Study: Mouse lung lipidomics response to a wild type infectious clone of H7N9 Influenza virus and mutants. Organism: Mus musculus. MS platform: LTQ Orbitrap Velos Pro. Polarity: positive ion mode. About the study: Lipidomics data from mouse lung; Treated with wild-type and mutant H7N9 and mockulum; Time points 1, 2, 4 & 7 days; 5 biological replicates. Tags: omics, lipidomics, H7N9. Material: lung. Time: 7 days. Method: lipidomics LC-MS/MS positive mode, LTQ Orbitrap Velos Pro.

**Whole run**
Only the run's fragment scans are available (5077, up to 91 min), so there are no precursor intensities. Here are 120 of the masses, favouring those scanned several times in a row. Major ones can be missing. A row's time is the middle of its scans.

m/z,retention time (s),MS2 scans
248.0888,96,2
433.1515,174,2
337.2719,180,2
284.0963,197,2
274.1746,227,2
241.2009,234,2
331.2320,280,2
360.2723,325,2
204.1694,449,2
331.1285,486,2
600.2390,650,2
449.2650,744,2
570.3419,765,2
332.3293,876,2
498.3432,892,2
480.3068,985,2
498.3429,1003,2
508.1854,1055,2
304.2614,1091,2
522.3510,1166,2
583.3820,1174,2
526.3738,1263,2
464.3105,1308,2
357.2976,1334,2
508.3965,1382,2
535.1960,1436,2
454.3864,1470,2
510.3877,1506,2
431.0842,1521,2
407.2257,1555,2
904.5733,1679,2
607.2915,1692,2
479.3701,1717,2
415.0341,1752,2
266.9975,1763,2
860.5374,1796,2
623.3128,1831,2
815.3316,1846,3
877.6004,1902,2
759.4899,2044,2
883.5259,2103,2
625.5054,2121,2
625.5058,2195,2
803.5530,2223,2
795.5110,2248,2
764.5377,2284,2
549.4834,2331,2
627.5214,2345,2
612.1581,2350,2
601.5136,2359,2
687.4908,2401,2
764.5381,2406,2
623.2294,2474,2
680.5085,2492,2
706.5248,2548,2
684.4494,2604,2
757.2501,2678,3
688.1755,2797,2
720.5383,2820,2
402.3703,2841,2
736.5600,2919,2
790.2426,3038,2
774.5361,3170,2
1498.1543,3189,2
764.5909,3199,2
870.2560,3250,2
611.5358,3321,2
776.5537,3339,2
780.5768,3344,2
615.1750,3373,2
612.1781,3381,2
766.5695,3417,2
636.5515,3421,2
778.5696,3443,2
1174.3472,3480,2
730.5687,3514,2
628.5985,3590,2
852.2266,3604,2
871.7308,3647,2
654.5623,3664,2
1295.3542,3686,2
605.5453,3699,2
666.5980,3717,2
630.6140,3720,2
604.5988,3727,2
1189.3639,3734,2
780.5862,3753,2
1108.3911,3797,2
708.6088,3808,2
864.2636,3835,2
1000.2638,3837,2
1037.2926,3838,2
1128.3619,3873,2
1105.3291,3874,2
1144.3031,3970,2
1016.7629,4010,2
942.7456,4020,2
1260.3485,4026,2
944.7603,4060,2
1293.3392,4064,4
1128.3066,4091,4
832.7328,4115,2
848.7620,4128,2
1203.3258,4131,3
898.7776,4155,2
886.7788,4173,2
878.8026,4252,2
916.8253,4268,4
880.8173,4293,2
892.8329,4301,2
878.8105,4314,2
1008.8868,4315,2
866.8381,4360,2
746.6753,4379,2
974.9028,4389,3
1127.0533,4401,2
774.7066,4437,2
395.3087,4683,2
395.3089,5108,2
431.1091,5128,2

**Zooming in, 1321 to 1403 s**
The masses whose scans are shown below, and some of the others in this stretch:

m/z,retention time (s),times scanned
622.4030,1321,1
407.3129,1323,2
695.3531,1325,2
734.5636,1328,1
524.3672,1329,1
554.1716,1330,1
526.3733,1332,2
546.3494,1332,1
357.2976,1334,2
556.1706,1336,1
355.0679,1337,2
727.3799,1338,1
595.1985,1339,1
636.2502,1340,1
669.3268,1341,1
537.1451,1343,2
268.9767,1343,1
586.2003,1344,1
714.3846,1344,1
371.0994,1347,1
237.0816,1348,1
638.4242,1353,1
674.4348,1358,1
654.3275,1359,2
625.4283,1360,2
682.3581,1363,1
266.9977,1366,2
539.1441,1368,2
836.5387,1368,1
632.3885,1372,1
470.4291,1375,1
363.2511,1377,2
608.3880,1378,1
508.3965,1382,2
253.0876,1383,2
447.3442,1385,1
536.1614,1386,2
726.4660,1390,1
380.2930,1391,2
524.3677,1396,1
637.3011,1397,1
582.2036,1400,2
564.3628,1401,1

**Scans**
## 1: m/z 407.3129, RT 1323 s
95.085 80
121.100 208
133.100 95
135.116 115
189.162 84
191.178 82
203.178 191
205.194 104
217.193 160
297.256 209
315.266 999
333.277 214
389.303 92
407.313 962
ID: C25H43O4+; most likely C25H42O4 as [M+H]+. No structure assigned.

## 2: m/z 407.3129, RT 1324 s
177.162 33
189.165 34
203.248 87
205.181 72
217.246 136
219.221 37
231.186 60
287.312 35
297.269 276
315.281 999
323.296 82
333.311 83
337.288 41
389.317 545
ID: Composition C25H43O4+; not identified further. This scan alone may not settle the call. Some main peaks are unassigned, so the spectrum may be mixed.

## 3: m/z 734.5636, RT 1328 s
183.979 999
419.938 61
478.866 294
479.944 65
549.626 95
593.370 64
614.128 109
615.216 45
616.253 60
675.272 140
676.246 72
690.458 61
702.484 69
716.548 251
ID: Ion formula probably C40H81NO8P+.

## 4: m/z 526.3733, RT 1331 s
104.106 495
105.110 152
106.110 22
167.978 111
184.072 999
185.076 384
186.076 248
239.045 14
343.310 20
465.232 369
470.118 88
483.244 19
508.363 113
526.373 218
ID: Neutral losses: H2O to 508.363. Composition C26H55NO7P+; not identified further. Likely class: Glycerophospholipids. What was isolated is the M+2 isotope of that ion.

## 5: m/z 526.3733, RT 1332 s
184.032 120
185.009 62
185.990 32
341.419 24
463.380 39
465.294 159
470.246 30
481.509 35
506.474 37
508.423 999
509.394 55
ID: Ion formula probably C26H55NO7P+. What was isolated is the M+2 isotope of that ion.

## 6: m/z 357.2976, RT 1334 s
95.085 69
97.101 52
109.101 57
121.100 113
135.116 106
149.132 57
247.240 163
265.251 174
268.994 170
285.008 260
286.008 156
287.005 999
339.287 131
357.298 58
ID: Neutral losses: H2O to 339.287. Assigned ions: 339.287 C21H39O3+, 265.251 C18H33O+, 247.240 C18H31+, 135.116 C10H15+, 121.100 C9H13+, 95.085 C7H11+. Composition C21H41O4+; not identified further.

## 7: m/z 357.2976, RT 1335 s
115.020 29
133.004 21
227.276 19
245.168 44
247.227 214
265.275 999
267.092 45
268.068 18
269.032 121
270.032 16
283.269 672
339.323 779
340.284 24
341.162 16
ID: Composition C21H41O4+; not identified further. This scan alone may not settle the call. Some main peaks are unassigned, so the spectrum may be mixed.

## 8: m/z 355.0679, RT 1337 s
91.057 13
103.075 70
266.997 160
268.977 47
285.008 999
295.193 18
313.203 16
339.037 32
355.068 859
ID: Likely siloxane background ion.

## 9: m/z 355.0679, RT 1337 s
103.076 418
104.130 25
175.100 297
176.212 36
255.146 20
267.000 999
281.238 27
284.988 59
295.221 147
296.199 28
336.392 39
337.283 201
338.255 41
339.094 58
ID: Likely siloxane background ion. This scan alone may not settle the call.

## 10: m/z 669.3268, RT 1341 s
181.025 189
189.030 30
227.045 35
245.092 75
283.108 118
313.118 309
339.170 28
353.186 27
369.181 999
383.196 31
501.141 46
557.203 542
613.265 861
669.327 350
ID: Neutral losses: C4H8 to 613.265. Formula candidates: C41H46N2NaO5+ 0.14.

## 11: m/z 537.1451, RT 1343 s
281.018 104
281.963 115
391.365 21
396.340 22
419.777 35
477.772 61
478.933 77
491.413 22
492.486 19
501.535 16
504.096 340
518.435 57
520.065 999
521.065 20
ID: Likely siloxane background ion. This scan alone may not settle the call.

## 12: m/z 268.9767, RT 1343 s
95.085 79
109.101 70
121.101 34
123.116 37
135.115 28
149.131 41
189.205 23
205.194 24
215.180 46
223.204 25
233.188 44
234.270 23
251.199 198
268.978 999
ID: Unknown.

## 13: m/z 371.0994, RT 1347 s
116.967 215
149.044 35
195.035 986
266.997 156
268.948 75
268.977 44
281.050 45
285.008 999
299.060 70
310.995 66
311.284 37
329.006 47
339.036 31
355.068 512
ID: Likely siloxane background ion.

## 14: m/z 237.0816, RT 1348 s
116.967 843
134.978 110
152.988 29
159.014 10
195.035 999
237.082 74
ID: Likely inorganic or metal-containing ion.

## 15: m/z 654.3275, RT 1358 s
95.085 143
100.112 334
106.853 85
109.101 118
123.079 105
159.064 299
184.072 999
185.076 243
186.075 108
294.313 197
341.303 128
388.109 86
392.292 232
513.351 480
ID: Small ions: 109.101 C8H13+, 100.112 C6H14N+, 95.085 C7H11+.

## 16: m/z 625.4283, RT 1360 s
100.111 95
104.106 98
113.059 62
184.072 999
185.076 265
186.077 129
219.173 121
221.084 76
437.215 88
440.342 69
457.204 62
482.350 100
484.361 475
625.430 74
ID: Assigned ions: 219.173 C15H23O+, 184.072 C5H15NO4P+, 104.106 C5H14NO+, 100.111 C6H14N+. Tentatively the lipid SM 29:5;O2 (C34H61N2O6P, [M+H]+).

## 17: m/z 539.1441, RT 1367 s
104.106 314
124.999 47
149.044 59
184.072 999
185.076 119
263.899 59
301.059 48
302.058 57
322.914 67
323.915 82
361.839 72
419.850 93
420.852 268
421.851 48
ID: Small ions: 149.044 C5H9O5+, 104.106 C5H14NO+. Commonly read as 104.106 (choline), though other structures fit.

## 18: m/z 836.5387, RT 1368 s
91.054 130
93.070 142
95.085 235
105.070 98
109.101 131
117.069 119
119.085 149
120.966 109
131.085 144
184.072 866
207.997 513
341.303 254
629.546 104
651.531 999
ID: PS 40:6, C46H78NO10P, [M+H]+; phosphatidylserine by its class-specific fragments.

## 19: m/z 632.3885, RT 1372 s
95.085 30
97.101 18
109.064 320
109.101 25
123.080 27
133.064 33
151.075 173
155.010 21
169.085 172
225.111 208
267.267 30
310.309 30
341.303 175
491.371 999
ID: Composition C32H59NO9P+; not identified further. Likely class: Glycerophospholipids.

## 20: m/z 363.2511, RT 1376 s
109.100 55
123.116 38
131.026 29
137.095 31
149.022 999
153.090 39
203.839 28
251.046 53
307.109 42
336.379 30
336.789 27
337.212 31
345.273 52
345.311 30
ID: C22H35O4+; most likely C22H34O4 as [M+H]+. No structure assigned. This scan alone may not settle the call.

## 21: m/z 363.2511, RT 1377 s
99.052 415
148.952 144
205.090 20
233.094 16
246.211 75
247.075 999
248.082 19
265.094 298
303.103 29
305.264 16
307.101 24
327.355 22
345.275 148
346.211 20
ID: Ion formula probably C22H35O4+. This scan alone may not settle the call. Some main peaks are unassigned, so the spectrum may be mixed.

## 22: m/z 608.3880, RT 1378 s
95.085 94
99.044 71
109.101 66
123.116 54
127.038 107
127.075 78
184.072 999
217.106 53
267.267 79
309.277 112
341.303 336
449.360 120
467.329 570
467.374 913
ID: Ion formula probably C30H59NO9P+.

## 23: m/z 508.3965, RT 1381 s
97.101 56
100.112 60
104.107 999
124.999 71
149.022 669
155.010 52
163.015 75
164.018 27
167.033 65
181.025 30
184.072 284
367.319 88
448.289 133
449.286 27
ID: Ion formula probably C30H54NO5+. This scan alone may not settle the call.

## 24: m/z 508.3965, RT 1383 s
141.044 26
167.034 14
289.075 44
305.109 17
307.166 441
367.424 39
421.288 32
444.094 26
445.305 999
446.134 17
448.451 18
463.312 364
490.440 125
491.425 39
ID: Ion formula probably C30H54NO5+. This scan alone may not settle the call. Some main peaks are unassigned, so the spectrum may be mixed.

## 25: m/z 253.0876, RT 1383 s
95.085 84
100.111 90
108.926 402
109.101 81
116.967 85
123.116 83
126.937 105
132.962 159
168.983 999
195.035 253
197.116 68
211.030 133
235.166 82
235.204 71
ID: Small ions: 123.116 C9H15+, 109.101 C8H13+, 95.085 C7H11+.

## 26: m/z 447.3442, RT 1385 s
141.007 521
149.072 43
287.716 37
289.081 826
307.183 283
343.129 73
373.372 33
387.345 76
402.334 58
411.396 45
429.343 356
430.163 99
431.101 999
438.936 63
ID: Ion formula probably C28H47O4+. This scan alone may not settle the call. Some main peaks are unassigned, so the spectrum may be mixed.

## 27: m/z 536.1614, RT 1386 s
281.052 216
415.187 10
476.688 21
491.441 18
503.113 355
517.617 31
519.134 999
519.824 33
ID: Likely siloxane background ion. This scan alone may not settle the call.

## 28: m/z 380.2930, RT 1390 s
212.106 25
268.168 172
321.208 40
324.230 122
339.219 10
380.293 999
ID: C26H38NO+; most likely C26H37NO as [M+H]+. No structure assigned.
Structure candidates for C26H37NO [M+H]+, most likely first:
- 0.22 2-phenyl-N-(2,4,6-tritert-butylphenyl)acetamide, CC(C)(C)c1cc(C(C)(C)C)c(NC(=O)Cc2ccccc2)c(C(C)(C)C)c1
- 0.04 Cc1ccc(C(=O)Nc2c(C(C)(C)C)cc(C(C)(C)C)cc2C(C)(C)C)cc1 (in silico)
- 0.74 none of these

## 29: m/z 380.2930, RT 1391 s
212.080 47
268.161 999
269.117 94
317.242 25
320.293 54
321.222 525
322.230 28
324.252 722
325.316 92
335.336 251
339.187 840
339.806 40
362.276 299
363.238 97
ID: Composition C26H38NO+; not identified further. This scan alone may not settle the call. Some main peaks are unassigned, so the spectrum may be mixed.

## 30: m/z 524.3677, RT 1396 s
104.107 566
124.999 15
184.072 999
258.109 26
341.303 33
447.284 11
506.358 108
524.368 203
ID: Fragments are those of a lysophosphatidylcholine. Mass fits LPC 18:0, C26H54NO7P, as [M+H]+.

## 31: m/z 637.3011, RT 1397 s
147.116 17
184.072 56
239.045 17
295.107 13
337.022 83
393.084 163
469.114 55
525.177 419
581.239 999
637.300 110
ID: Neutral losses: C4H8 to 581.239. Formula candidates: C27H50NaO15+ 0.43.

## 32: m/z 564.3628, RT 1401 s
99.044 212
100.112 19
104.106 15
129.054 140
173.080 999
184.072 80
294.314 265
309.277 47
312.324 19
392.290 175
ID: Fragment formulas: 294.314 C20H40N+, 173.080 C8H13O4+. C28H55NO8P+; most likely C28H54NO8P as [M+H]+. No structure assigned. Likely class: Glycerophospholipids.

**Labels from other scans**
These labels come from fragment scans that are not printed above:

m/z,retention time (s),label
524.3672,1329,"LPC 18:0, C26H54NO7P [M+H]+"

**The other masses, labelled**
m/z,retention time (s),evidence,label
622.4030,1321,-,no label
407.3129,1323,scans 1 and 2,probably C25H42O4 [M+H]+
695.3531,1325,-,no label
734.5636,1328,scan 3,tentatively C40H81NO8P+
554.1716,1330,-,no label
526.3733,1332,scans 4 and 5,perhaps an isotope peak of C26H55NO7P+
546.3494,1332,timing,probably [M+Na]+ of the molecule that gives 524.3672 (LPC 18:0)
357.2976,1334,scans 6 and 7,probably C21H41O4+
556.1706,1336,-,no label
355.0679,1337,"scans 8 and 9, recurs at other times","probably a siloxane background ion (perhaps background, or a peak's tail)"
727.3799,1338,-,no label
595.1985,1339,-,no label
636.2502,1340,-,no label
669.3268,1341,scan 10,no label
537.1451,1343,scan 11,probably a siloxane background ion
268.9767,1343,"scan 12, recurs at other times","no label (perhaps background, or a peak's tail)"
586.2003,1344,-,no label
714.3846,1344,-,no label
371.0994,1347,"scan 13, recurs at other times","probably a siloxane background ion (perhaps background, or a peak's tail)"
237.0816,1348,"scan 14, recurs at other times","probably an inorganic or metal-containing ion (perhaps background, or a peak's tail)"
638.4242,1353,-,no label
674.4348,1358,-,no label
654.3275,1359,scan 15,no label
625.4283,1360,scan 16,"tentatively SM 29:5;O2, C34H61N2O6P [M+H]+"
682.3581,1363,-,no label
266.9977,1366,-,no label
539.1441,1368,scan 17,no label
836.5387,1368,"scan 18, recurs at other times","PS 40:6, C46H78NO10P [M+H]+ (perhaps background, or a peak's tail)"
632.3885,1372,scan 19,C32H59NO9P+
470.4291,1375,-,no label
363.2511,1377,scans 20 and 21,probably C22H34O4 [M+H]+
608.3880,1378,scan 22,tentatively C30H59NO9P+
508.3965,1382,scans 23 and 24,tentatively C30H54NO5+
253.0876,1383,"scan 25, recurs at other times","no label (perhaps background, or a peak's tail)"
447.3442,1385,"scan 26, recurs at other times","tentatively C28H47O4+ (the spectrum may be mixed) (perhaps background, or a peak's tail)"
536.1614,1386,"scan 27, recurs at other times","probably a siloxane background ion (perhaps background, or a peak's tail)"
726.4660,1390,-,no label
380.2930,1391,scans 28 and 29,probably C26H37NO [M+H]+
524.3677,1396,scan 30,"LPC 18:0, C26H54NO7P [M+H]+"
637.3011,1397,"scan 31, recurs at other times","no label (perhaps background, or a peak's tail)"
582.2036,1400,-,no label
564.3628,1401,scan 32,probably C28H54NO8P [M+H]+

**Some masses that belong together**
- At 1329 s, 2 masses probably come from one molecule, LPC 18:0 (C26H54NO7P): 524.3672 [M+H]+ and 546.3494 [M+Na]+.